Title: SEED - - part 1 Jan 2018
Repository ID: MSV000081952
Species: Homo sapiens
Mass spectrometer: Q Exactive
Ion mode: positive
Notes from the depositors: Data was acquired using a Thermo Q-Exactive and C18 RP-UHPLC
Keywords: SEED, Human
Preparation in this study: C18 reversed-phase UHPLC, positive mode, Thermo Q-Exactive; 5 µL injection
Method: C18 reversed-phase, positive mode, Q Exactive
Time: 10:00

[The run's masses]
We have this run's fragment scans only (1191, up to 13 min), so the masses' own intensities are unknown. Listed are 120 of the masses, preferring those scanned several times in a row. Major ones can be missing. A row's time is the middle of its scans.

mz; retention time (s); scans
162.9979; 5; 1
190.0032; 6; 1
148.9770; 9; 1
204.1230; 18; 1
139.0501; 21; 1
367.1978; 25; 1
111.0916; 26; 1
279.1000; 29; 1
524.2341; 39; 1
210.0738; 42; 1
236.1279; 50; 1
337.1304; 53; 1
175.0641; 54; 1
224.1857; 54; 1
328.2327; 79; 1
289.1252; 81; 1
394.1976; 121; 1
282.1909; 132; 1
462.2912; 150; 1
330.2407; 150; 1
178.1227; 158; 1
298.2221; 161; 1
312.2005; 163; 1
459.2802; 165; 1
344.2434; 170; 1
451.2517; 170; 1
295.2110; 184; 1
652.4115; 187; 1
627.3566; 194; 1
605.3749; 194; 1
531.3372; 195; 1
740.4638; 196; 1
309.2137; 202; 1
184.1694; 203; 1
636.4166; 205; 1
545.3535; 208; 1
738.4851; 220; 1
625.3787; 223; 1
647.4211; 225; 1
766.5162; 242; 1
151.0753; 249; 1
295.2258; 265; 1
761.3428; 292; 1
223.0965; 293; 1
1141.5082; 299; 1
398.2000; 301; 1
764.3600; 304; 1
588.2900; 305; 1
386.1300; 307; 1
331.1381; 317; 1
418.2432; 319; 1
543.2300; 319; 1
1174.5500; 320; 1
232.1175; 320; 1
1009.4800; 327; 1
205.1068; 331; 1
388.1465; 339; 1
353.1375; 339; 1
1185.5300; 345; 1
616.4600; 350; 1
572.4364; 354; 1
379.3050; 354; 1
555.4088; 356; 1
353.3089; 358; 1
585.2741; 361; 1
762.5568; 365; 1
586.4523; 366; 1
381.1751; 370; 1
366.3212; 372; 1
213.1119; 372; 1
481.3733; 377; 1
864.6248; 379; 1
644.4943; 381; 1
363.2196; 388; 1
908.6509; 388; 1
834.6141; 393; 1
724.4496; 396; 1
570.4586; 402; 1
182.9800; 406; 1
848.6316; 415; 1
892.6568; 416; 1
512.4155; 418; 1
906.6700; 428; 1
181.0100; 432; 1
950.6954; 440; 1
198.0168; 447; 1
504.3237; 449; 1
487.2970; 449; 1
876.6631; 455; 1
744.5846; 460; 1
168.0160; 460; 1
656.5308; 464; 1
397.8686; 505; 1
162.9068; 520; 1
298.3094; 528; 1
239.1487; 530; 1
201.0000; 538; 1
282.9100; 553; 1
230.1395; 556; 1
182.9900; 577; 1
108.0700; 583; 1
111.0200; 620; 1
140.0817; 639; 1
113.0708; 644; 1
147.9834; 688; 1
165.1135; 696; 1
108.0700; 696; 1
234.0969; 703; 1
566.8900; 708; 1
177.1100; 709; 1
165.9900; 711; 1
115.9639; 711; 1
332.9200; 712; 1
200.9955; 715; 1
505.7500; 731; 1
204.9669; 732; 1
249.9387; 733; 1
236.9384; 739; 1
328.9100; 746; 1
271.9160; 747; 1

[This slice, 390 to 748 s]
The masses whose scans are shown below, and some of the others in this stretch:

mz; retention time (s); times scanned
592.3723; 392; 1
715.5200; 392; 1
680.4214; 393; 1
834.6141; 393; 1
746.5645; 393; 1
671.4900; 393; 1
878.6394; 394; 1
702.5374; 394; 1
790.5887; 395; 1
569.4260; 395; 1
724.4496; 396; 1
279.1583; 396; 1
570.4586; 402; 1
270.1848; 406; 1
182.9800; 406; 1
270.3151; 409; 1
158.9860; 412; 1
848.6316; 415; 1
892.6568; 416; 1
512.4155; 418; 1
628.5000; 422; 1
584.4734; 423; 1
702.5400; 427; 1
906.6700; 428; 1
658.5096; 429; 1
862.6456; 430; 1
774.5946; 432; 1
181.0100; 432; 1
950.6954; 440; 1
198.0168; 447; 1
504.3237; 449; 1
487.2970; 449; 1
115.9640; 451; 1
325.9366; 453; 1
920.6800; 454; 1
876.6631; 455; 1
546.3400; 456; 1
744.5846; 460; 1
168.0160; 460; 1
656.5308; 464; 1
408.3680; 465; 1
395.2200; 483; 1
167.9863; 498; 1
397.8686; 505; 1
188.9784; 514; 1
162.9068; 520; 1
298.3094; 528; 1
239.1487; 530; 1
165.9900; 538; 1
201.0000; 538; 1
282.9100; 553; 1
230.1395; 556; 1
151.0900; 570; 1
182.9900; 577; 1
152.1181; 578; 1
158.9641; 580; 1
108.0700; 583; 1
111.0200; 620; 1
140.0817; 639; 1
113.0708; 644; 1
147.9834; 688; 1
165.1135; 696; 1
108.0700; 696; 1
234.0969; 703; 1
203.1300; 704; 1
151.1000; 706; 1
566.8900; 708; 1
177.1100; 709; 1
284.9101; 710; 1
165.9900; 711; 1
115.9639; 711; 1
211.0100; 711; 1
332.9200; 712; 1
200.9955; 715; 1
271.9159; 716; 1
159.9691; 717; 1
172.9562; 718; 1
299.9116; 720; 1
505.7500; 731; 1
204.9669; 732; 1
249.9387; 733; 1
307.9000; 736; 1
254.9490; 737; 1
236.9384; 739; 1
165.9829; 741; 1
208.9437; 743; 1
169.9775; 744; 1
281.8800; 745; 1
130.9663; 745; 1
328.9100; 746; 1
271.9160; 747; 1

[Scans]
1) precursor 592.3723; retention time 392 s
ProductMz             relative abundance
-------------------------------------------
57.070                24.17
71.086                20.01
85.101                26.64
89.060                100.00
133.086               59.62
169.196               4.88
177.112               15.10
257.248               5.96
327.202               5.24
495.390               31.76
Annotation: Fragments: 495.390 C26H55O8+, 133.086 C6H13O3+, 89.060 C4H9O2+. Tentatively CCCCCCCCCCCCOCCOCCOCCOCCOCCOCCOCCOS(=O)(=O)O or a related isomer (C26H54O11S, [M+NH4]+). Class: Organic sulfuric acids and derivatives.

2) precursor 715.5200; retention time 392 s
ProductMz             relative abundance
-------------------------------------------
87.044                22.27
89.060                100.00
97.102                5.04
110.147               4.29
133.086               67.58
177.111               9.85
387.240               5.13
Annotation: Assigned product ions: 177.111 C8H17O4+, 133.086 C6H13O3+, 97.102 C7H13+, 89.060 C4H9O2+, 87.044 C4H7O2+. C36H75O13+; most likely C36H74O13 as [M+H]+. No structure assigned. Class: Organooxygen compounds.

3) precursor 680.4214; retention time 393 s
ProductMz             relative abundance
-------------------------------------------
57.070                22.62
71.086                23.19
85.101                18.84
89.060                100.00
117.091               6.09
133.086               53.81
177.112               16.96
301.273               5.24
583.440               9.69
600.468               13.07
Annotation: Assigned product ions: 177.112 C8H17O4+, 133.086 C6H13O3+, 89.060 C4H9O2+, 85.101 C6H13+, 71.086 C5H11+, 57.070 C4H9+. Tentatively CCCCCCCCCCCCOCCOCCOCCOCCOCCOCCOCCOCCOCCOS(=O)(=O)O or a related isomer (C30H62O13S, [M+NH4]+). Class: Organic sulfuric acids and derivatives.

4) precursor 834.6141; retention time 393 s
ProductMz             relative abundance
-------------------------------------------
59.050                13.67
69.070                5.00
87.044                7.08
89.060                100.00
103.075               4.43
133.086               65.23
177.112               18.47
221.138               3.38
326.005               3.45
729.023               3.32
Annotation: Peaks explained: 133.086 C6H13O3+, 89.060 C4H9O2+. Tentatively CCCCCCCCCCCCCOCCOCCOCCOCCOCCOCCOCCOCCOCCOCCOCCOCCOCCOCCO or a related isomer (C41H84O15, [M+NH4]+).
Structure candidates for C41H84O15 [M+NH4]+, most likely first: CCCCCCCCCCCCCOCCOCCOCCOCCOCCOCCOCCOCCOCCOCCOCCOCCOCCOCCO: 0.39; something else: 0.61

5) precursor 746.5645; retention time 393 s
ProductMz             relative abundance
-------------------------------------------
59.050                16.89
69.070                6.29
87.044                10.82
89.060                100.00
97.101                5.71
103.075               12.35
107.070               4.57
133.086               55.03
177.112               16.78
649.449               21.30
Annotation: By mass alone: 133.086 C6H13O3+, 89.060 C4H9O2+, 87.044 C4H7O2+, 69.070 C5H9+, 59.050 C3H7O+. Possible markers: 133.086 (polyethylene glycol unit), 89.060 (polyethylene glycol unit).

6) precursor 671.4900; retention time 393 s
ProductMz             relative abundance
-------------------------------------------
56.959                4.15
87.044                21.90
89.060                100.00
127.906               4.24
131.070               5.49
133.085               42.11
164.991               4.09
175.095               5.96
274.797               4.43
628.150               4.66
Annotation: Assigned ions: 133.085 C6H13O3+, 89.060 C4H9O2+, 87.044 C4H7O2+. C34H71O12+; most likely C34H70O12 as [M+H]+. No structure assigned. Class: Organooxygen compounds.
Structure candidates for C34H70O12 [M+H]+, most likely first: CCCCCCCCCCCCOCCOCCOCCOCCOCCOCCOCCOCCOCCOCCOCCO: 0.46; something else: 0.54

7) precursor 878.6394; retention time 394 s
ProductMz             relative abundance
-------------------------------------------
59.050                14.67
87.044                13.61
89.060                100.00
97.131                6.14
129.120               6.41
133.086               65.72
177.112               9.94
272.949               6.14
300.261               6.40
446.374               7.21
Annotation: Peaks explained: 133.086 C6H13O3+, 89.060 C4H9O2+. Best ion formula, uncertain: C43H92NO16+.
Structure candidates for C43H88O16 [M+NH4]+, most likely first: CCCCCCCCCCCCCOCCOCCOCCOCCOCCOCCOCCOCCOCCOCCOCCOCCOCCOCCOCCO: 0.34; something else: 0.66

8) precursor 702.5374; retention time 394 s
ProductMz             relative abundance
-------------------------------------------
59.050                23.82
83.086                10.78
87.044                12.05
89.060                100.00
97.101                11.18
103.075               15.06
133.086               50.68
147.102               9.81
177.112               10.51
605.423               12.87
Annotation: Peaks explained: 133.086 C6H13O3+, 89.060 C4H9O2+, 59.050 C3H7O+. Best ion formula, uncertain: C35H76NO12+.
Structure candidates for C35H72O12 [M+NH4]+, most likely first: CCCCCCCCCCCCCOCCOCCOCCOCCOCCOCCOCCOCCOCCOCCOCCO: 0.14; something else: 0.86

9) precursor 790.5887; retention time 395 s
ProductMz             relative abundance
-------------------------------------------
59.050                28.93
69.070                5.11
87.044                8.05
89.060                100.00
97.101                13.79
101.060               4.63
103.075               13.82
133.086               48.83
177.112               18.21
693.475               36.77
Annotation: Assigned ions: 177.112 C8H17O4+, 133.086 C6H13O3+, 89.060 C4H9O2+, 59.050 C3H7O+. Best ion formula, uncertain: C39H84NO14+.
Structure candidates for C39H80O14 [M+NH4]+, most likely first: CCCCCCCCCCCCCOCCOCCOCCOCCOCCOCCOCCOCCOCCOCCOCCOCCOCCO: 0.47; something else: 0.53

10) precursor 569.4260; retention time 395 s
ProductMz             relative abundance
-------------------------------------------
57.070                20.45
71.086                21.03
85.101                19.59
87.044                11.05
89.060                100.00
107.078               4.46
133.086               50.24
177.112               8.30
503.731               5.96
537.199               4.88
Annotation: Tentatively CCCCCCCCCCCOCCOCCOCCOCCOCCOCCOCCOCCOCCO or a related isomer (C29H60O10, [M+H]+). Class: Organooxygen compounds.

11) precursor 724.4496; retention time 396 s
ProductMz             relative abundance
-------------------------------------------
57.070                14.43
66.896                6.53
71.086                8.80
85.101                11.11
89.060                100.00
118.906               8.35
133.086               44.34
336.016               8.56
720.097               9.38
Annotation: Assigned ions: 133.086 C6H13O3+, 89.060 C4H9O2+, 57.070 C4H9+. Tentatively CCCCCCCCCCCCOCCOCCOCCOCCOCCOCCOCCOCCOCCOCCOS(=O)(=O)O or a related isomer (C32H66O14S, [M+NH4]+). Class: Organic sulfuric acids and derivatives.

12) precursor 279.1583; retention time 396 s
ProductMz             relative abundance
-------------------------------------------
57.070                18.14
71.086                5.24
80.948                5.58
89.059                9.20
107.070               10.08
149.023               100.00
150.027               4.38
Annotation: Tentative formulas, best first: C16H23O4+, score 0.79. Top candidate: [M+H]+ of C16H22O4. Under C16H23O4+: assigned product ions: 149.023 C8H5O3+, 107.070 C4H11O3+, 71.086 C5H11+, 57.070 C4H9+.

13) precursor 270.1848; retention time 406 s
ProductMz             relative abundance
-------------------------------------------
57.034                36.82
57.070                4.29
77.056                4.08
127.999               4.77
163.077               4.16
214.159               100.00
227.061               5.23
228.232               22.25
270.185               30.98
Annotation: Fragments: 214.159 C15H20N+, 57.070 C4H9+, 57.034 C3H5O+. C18H24NO+; most likely C18H23NO as [M+H]+. No structure assigned.

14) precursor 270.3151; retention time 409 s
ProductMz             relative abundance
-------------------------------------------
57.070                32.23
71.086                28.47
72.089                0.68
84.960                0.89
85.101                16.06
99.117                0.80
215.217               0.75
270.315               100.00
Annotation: Assigned ions: 85.101 C6H13+, 71.086 C5H11+, 57.070 C4H9+. The ion is C18H40N+. Class: Organonitrogen compounds.

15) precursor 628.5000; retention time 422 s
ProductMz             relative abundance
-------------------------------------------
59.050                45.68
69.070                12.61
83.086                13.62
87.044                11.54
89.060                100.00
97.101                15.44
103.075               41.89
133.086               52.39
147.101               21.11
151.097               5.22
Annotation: C32H70NO10+; most likely C32H66O10 as [M+NH4]+. No structure assigned.
Structure candidates for C32H66O10 [M+NH4]+, most likely first: CCCCCCCCCCCCCCOCCOCCOCCOCCOCCOCCOCCOCCOCCO: 0.21; something else: 0.79

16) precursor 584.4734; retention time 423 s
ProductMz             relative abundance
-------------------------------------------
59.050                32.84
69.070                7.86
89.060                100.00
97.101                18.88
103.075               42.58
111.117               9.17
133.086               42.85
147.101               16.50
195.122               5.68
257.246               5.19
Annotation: Assigned ions: 147.101 C7H15O3+, 133.086 C6H13O3+, 103.075 C5H11O2+, 97.101 C7H13+, 89.060 C4H9O2+, 59.050 C3H7O+. Tentatively CCCCCCCCCCCCCCOCCOCCOCCOCCOCCOCCOCCOCCO or a related isomer (C30H62O9, [M+NH4]+).
Structure candidates for C30H62O9 [M+NH4]+, most likely first: CCCCCCCCCCCCCCOCCOCCOCCOCCOCCOCCOCCOCCO: 0.35; CCCCCCCCOCCOCCOCCOCCOCCOCCOCCOCCOCCCCCC: 0.04; CCCCCCCOCCOCCOCCOCCOCCOCCOCCOCCOCCCCCCC: 0.03; something else: 0.58

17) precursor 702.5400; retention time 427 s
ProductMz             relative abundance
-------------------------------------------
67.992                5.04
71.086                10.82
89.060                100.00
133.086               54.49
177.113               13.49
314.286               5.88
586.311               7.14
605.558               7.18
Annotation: Fragment formulas: 177.113 C8H17O4+, 133.086 C6H13O3+, 89.060 C4H9O2+, 71.086 C5H11+. Best ion formula, uncertain: C35H76NO12+.
Structure candidates for C35H72O12 [M+NH4]+, most likely first: CCCCCCCCCCCCCOCCOCCOCCOCCOCCOCCOCCOCCOCCOCCOCCO: 0.41; something else: 0.59

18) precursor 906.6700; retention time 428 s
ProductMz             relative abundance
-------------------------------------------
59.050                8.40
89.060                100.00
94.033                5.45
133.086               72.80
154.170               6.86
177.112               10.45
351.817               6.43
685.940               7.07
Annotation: Peaks explained: 133.086 C6H13O3+, 89.060 C4H9O2+. C45H96NO16+; most likely C45H92O16 as [M+NH4]+. No structure assigned.
Structure candidates for C45H92O16 [M+NH4]+, most likely first: CCCCCCCCCCCCCCCOCCOCCOCCOCCOCCOCCOCCOCCOCCOCCOCCOCCOCCOCCOCCO: 0.22; something else: 0.78

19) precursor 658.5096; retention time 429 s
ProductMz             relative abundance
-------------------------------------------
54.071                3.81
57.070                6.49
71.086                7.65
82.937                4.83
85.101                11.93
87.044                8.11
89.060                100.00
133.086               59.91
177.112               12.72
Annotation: Fragment formulas: 177.112 C8H17O4+, 133.086 C6H13O3+, 89.060 C4H9O2+, 85.101 C6H13+. C33H72NO11+; most likely C33H68O11 as [M+NH4]+. No structure assigned. Class: Organooxygen compounds.
Structure candidates for C33H68O11 [M+NH4]+, most likely first: C13-Alcohol-10-ethoxylate, CCCCCCCCCCCCCOCCOCCOCCOCCOCCOCCOCCOCCOCCOCCO: 0.23; CCCCCCCCCCCC(C)OCCOCCOCCOCCOCCOCCOCCOCCOCCOCCO: 0.20; CC(C)CCCCCCCCCCOCCOCCOCCOCCOCCOCCOCCOCCOCCOCCO: 0.05; something else: 0.52

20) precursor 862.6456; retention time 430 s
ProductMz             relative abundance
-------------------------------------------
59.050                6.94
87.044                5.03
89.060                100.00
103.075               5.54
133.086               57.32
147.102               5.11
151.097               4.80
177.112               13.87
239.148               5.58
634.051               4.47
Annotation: C43H92NO15+; most likely C43H88O15 as [M+NH4]+. No structure assigned. Class: Organooxygen compounds.

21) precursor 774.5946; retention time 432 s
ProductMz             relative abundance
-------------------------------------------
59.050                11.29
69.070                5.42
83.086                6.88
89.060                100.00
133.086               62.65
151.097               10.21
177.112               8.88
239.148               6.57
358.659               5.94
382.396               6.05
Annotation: Fragments: 133.086 C6H13O3+, 89.060 C4H9O2+, 59.050 C3H7O+. Tentatively CCCCCCCCCCCCCCCOCCOCCOCCOCCOCCOCCOCCOCCOCCOCCOCCOCCO or a related isomer (C39H80O13, [M+NH4]+). Class: Organooxygen compounds.
Structure candidates for C39H80O13 [M+NH4]+, most likely first: CCCCCCCCCCCCCCCOCCOCCOCCOCCOCCOCCOCCOCCOCCOCCOCCOCCO: 0.28; something else: 0.72

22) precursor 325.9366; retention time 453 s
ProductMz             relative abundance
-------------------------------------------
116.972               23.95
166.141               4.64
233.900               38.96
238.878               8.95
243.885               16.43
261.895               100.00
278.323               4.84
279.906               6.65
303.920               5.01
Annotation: Reads as inorganic or metal-containing ion.

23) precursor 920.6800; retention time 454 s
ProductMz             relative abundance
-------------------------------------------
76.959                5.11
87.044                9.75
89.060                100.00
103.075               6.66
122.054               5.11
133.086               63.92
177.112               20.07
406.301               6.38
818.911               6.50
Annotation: By mass alone: 89.060 C4H9O2+, 87.044 C4H7O2+. Possible markers: 89.060 (polyethylene glycol unit).

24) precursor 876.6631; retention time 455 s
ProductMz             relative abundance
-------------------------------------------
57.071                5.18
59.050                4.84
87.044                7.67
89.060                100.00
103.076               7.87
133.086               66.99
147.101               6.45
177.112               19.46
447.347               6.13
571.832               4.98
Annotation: Fragment formulas: 177.112 C8H17O4+, 133.086 C6H13O3+, 89.060 C4H9O2+. Tentatively CCCCCCCCCCCCCCCCOCCOCCOCCOCCOCCOCCOCCOCCOCCOCCOCCOCCOCCOCCO or a related isomer (C44H90O15, [M+NH4]+). Class: Organooxygen compounds.
Structure candidates for C44H90O15 [M+NH4]+, most likely first: CCCCCCCCCCCCCCCCOCCOCCOCCOCCOCCOCCOCCOCCOCCOCCOCCOCCOCCOCCO: 0.43; something else: 0.57

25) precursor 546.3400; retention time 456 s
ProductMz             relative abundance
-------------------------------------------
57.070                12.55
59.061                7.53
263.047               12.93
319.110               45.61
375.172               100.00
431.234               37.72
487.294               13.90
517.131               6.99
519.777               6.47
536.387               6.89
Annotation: By mass alone: 59.061 C2H7N2+, 57.070 C4H9+.

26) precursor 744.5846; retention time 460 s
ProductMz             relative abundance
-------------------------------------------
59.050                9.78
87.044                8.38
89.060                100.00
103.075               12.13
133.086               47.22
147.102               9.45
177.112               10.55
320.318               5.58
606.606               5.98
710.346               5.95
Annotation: Fragment formulas: 133.086 C6H13O3+, 103.075 C5H11O2+, 89.060 C4H9O2+. Tentatively CCCCCCCCCCCCCCCCOCCOCCOCCOCCOCCOCCOCCOCCOCCOCCOCCO or a related isomer (C38H78O12, [M+NH4]+). Class: Organooxygen compounds.
Structure candidates for C38H78O12 [M+NH4]+, most likely first: CCCCCCCCCCCCCCCCOCCOCCOCCOCCOCCOCCOCCOCCOCCOCCOCCO: 0.36; something else: 0.64

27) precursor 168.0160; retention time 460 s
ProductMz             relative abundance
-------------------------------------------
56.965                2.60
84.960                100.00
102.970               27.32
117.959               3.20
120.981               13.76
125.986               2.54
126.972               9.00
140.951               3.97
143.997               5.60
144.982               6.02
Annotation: Reads as inorganic or metal-containing ion.

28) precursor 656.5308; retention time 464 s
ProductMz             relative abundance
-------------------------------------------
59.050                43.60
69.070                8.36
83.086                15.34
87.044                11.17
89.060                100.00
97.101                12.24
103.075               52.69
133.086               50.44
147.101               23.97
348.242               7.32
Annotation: Assigned product ions: 147.101 C7H15O3+, 103.075 C5H11O2+, 97.101 C7H13+, 87.044 C4H7O2+, 83.086 C6H11+, 59.050 C3H7O+. Tentatively CCCCCCCCCCCCCCCCOCCOCCOCCOCCOCCOCCOCCOCCOCCO or a related isomer (C34H70O10, [M+NH4]+).
Structure candidates for C34H70O10 [M+NH4]+, most likely first: CCCCCCCCCCCCCCCCOCCOCCOCCOCCOCCOCCOCCOCCOCCO: 0.36; CCCCCCCCOCCOCCOCCOCCOCCOCCOCCOCCOCCOCCCCCCCC: 0.08; something else: 0.56

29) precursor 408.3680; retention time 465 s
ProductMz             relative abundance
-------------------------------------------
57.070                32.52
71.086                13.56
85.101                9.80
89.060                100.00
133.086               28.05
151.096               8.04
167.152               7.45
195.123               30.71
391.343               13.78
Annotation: Fragments: 195.123 C8H19O5+, 57.070 C4H9+. Tentatively 2-[2-[2-(2-tetradecoxyethoxy)ethoxy]ethoxy]ethanol, CCCCCCCCCCCCCCOCCOCCOCCOCCO or a related isomer (C22H46O5, [M+NH4]+). Class: Organooxygen compounds.

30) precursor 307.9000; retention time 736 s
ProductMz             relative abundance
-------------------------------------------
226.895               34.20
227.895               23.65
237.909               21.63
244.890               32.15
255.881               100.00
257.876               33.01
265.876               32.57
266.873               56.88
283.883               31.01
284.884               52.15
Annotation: Reads as inorganic or metal-containing ion.

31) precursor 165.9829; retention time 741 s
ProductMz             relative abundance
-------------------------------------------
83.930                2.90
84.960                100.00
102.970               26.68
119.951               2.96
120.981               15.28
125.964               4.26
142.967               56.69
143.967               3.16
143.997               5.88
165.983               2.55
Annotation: Reads as inorganic or metal-containing ion.

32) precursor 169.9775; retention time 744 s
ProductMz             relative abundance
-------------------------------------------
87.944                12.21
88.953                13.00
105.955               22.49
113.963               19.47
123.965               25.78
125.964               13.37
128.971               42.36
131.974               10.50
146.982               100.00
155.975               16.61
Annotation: Reads as inorganic or metal-containing ion.

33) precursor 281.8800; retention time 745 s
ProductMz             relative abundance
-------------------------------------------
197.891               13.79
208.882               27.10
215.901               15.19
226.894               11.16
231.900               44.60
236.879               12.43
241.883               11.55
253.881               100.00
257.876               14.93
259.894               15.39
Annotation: Reads as inorganic or metal-containing ion.

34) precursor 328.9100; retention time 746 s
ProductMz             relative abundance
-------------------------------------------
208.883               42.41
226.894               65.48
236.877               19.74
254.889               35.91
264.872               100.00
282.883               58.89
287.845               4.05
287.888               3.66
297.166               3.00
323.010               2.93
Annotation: Reads as inorganic or metal-containing ion.

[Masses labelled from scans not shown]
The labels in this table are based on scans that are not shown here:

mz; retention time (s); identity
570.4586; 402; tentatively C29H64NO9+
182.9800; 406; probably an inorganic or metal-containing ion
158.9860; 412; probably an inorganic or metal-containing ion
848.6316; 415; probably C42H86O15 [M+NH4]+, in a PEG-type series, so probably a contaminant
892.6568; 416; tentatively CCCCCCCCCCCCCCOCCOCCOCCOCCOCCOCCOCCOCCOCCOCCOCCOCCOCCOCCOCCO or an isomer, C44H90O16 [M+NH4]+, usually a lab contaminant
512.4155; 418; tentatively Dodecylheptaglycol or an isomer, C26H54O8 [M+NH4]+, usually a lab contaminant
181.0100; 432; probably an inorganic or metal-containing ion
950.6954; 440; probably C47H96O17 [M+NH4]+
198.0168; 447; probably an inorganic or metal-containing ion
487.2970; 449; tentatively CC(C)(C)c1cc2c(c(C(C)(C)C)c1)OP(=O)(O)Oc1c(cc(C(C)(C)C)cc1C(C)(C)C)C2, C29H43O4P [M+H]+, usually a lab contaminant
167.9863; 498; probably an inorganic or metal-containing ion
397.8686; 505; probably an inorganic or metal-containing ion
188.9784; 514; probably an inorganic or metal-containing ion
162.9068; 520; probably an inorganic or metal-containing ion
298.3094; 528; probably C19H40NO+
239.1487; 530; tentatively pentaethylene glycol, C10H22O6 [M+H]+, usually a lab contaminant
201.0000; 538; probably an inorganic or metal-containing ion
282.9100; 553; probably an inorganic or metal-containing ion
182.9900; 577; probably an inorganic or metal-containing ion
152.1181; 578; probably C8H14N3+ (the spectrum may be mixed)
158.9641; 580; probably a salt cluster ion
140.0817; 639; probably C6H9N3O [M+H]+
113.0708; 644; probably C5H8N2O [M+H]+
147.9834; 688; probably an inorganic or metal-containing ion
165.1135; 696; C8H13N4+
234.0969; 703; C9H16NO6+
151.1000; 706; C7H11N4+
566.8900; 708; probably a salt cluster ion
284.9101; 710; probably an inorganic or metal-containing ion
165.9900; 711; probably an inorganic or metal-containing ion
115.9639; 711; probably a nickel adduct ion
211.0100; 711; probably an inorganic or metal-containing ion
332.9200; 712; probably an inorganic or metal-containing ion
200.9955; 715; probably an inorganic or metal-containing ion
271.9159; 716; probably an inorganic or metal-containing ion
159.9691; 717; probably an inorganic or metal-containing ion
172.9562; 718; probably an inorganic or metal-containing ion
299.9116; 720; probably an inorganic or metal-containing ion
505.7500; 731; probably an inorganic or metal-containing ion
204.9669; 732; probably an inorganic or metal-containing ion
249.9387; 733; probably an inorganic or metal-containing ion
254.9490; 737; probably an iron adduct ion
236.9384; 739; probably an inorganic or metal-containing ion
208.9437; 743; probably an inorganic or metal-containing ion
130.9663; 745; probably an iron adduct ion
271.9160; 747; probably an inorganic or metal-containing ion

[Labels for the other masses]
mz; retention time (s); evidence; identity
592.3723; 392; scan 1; tentatively CCCCCCCCCCCCOCCOCCOCCOCCOCCOCCOCCOS(=O)(=O)O or an isomer, C26H54O11S [M+NH4]+, usually a lab contaminant
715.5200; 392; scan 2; probably C36H74O13 [M+H]+
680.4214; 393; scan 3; tentatively CCCCCCCCCCCCOCCOCCOCCOCCOCCOCCOCCOCCOCCOS(=O)(=O)O or an isomer, C30H62O13S [M+NH4]+, usually a lab contaminant
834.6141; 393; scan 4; tentatively CCCCCCCCCCCCCOCCOCCOCCOCCOCCOCCOCCOCCOCCOCCOCCOCCOCCOCCO or an isomer, C41H84O15 [M+NH4]+, usually a lab contaminant
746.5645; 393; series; probably a PEG-type polymer or detergent, one of a series 44.026 Da apart in neutral mass
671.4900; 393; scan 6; probably C34H70O12 [M+H]+
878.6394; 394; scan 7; tentatively C43H92NO16+, in a PEG-type series, so probably a contaminant
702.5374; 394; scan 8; tentatively C35H76NO12+, in a PEG-type series, so probably a contaminant
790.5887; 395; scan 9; tentatively C39H84NO14+, in a PEG-type series, so probably a contaminant
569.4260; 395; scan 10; tentatively CCCCCCCCCCCOCCOCCOCCOCCOCCOCCOCCOCCOCCO or an isomer, C29H60O10 [M+H]+, usually a lab contaminant
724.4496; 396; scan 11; tentatively CCCCCCCCCCCCOCCOCCOCCOCCOCCOCCOCCOCCOCCOCCOS(=O)(=O)O or an isomer, C32H66O14S [M+NH4]+, usually a lab contaminant
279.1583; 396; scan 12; not assigned
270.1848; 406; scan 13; probably C18H23NO [M+H]+
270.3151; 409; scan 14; C18H40N+
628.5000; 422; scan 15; probably C32H66O10 [M+NH4]+, in a PEG-type series, so probably a contaminant
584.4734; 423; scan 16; tentatively CCCCCCCCCCCCCCOCCOCCOCCOCCOCCOCCOCCOCCO or an isomer, C30H62O9 [M+NH4]+, usually a lab contaminant
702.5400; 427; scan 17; tentatively C35H76NO12+
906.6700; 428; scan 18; probably C45H92O16 [M+NH4]+
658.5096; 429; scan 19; probably C33H68O11 [M+NH4]+
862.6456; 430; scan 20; probably C43H88O15 [M+NH4]+
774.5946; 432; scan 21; tentatively CCCCCCCCCCCCCCCOCCOCCOCCOCCOCCOCCOCCOCCOCCOCCOCCOCCO or an isomer, C39H80O13 [M+NH4]+, usually a lab contaminant
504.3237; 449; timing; probably [M+NH4]+ of the molecule that gives 487.2970 (C29H43O4P), usually a lab contaminant
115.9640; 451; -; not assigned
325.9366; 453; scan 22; probably an inorganic or metal-containing ion
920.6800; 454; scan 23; not assigned
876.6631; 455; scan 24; tentatively CCCCCCCCCCCCCCCCOCCOCCOCCOCCOCCOCCOCCOCCOCCOCCOCCOCCOCCOCCO or an isomer, C44H90O15 [M+NH4]+, usually a lab contaminant
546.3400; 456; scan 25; not assigned
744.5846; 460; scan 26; tentatively CCCCCCCCCCCCCCCCOCCOCCOCCOCCOCCOCCOCCOCCOCCOCCOCCO or an isomer, C38H78O12 [M+NH4]+, usually a lab contaminant
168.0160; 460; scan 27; probably an inorganic or metal-containing ion
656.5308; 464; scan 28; tentatively CCCCCCCCCCCCCCCCOCCOCCOCCOCCOCCOCCOCCOCCOCCO or an isomer, C34H70O10 [M+NH4]+, usually a lab contaminant
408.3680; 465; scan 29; tentatively 2-[2-[2-(2-tetradecoxyethoxy)ethoxy]ethoxy]ethanol or an isomer, C22H46O5 [M+NH4]+, usually a lab contaminant
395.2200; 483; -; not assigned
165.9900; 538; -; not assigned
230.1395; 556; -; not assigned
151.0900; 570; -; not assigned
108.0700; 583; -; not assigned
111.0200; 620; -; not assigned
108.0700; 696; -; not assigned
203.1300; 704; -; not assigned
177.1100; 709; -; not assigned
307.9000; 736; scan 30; probably an inorganic or metal-containing ion
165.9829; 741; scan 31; probably an inorganic or metal-containing ion
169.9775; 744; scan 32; probably an inorganic or metal-containing ion
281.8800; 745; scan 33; probably an inorganic or metal-containing ion
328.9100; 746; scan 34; probably an inorganic or metal-containing ion

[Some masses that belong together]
- At 449 s, 2 masses probably come from one molecule, tentatively CC(C)(C)c1cc2c(c(C(C)(C)C)c1)OP(=O)(O)Oc1c(cc(C(C)(C)C)cc1C(C)(C)C)C2 (C29H43O4P), usually a lab contaminant: 487.2970 [M+H]+ and 504.3237 [M+NH4]+.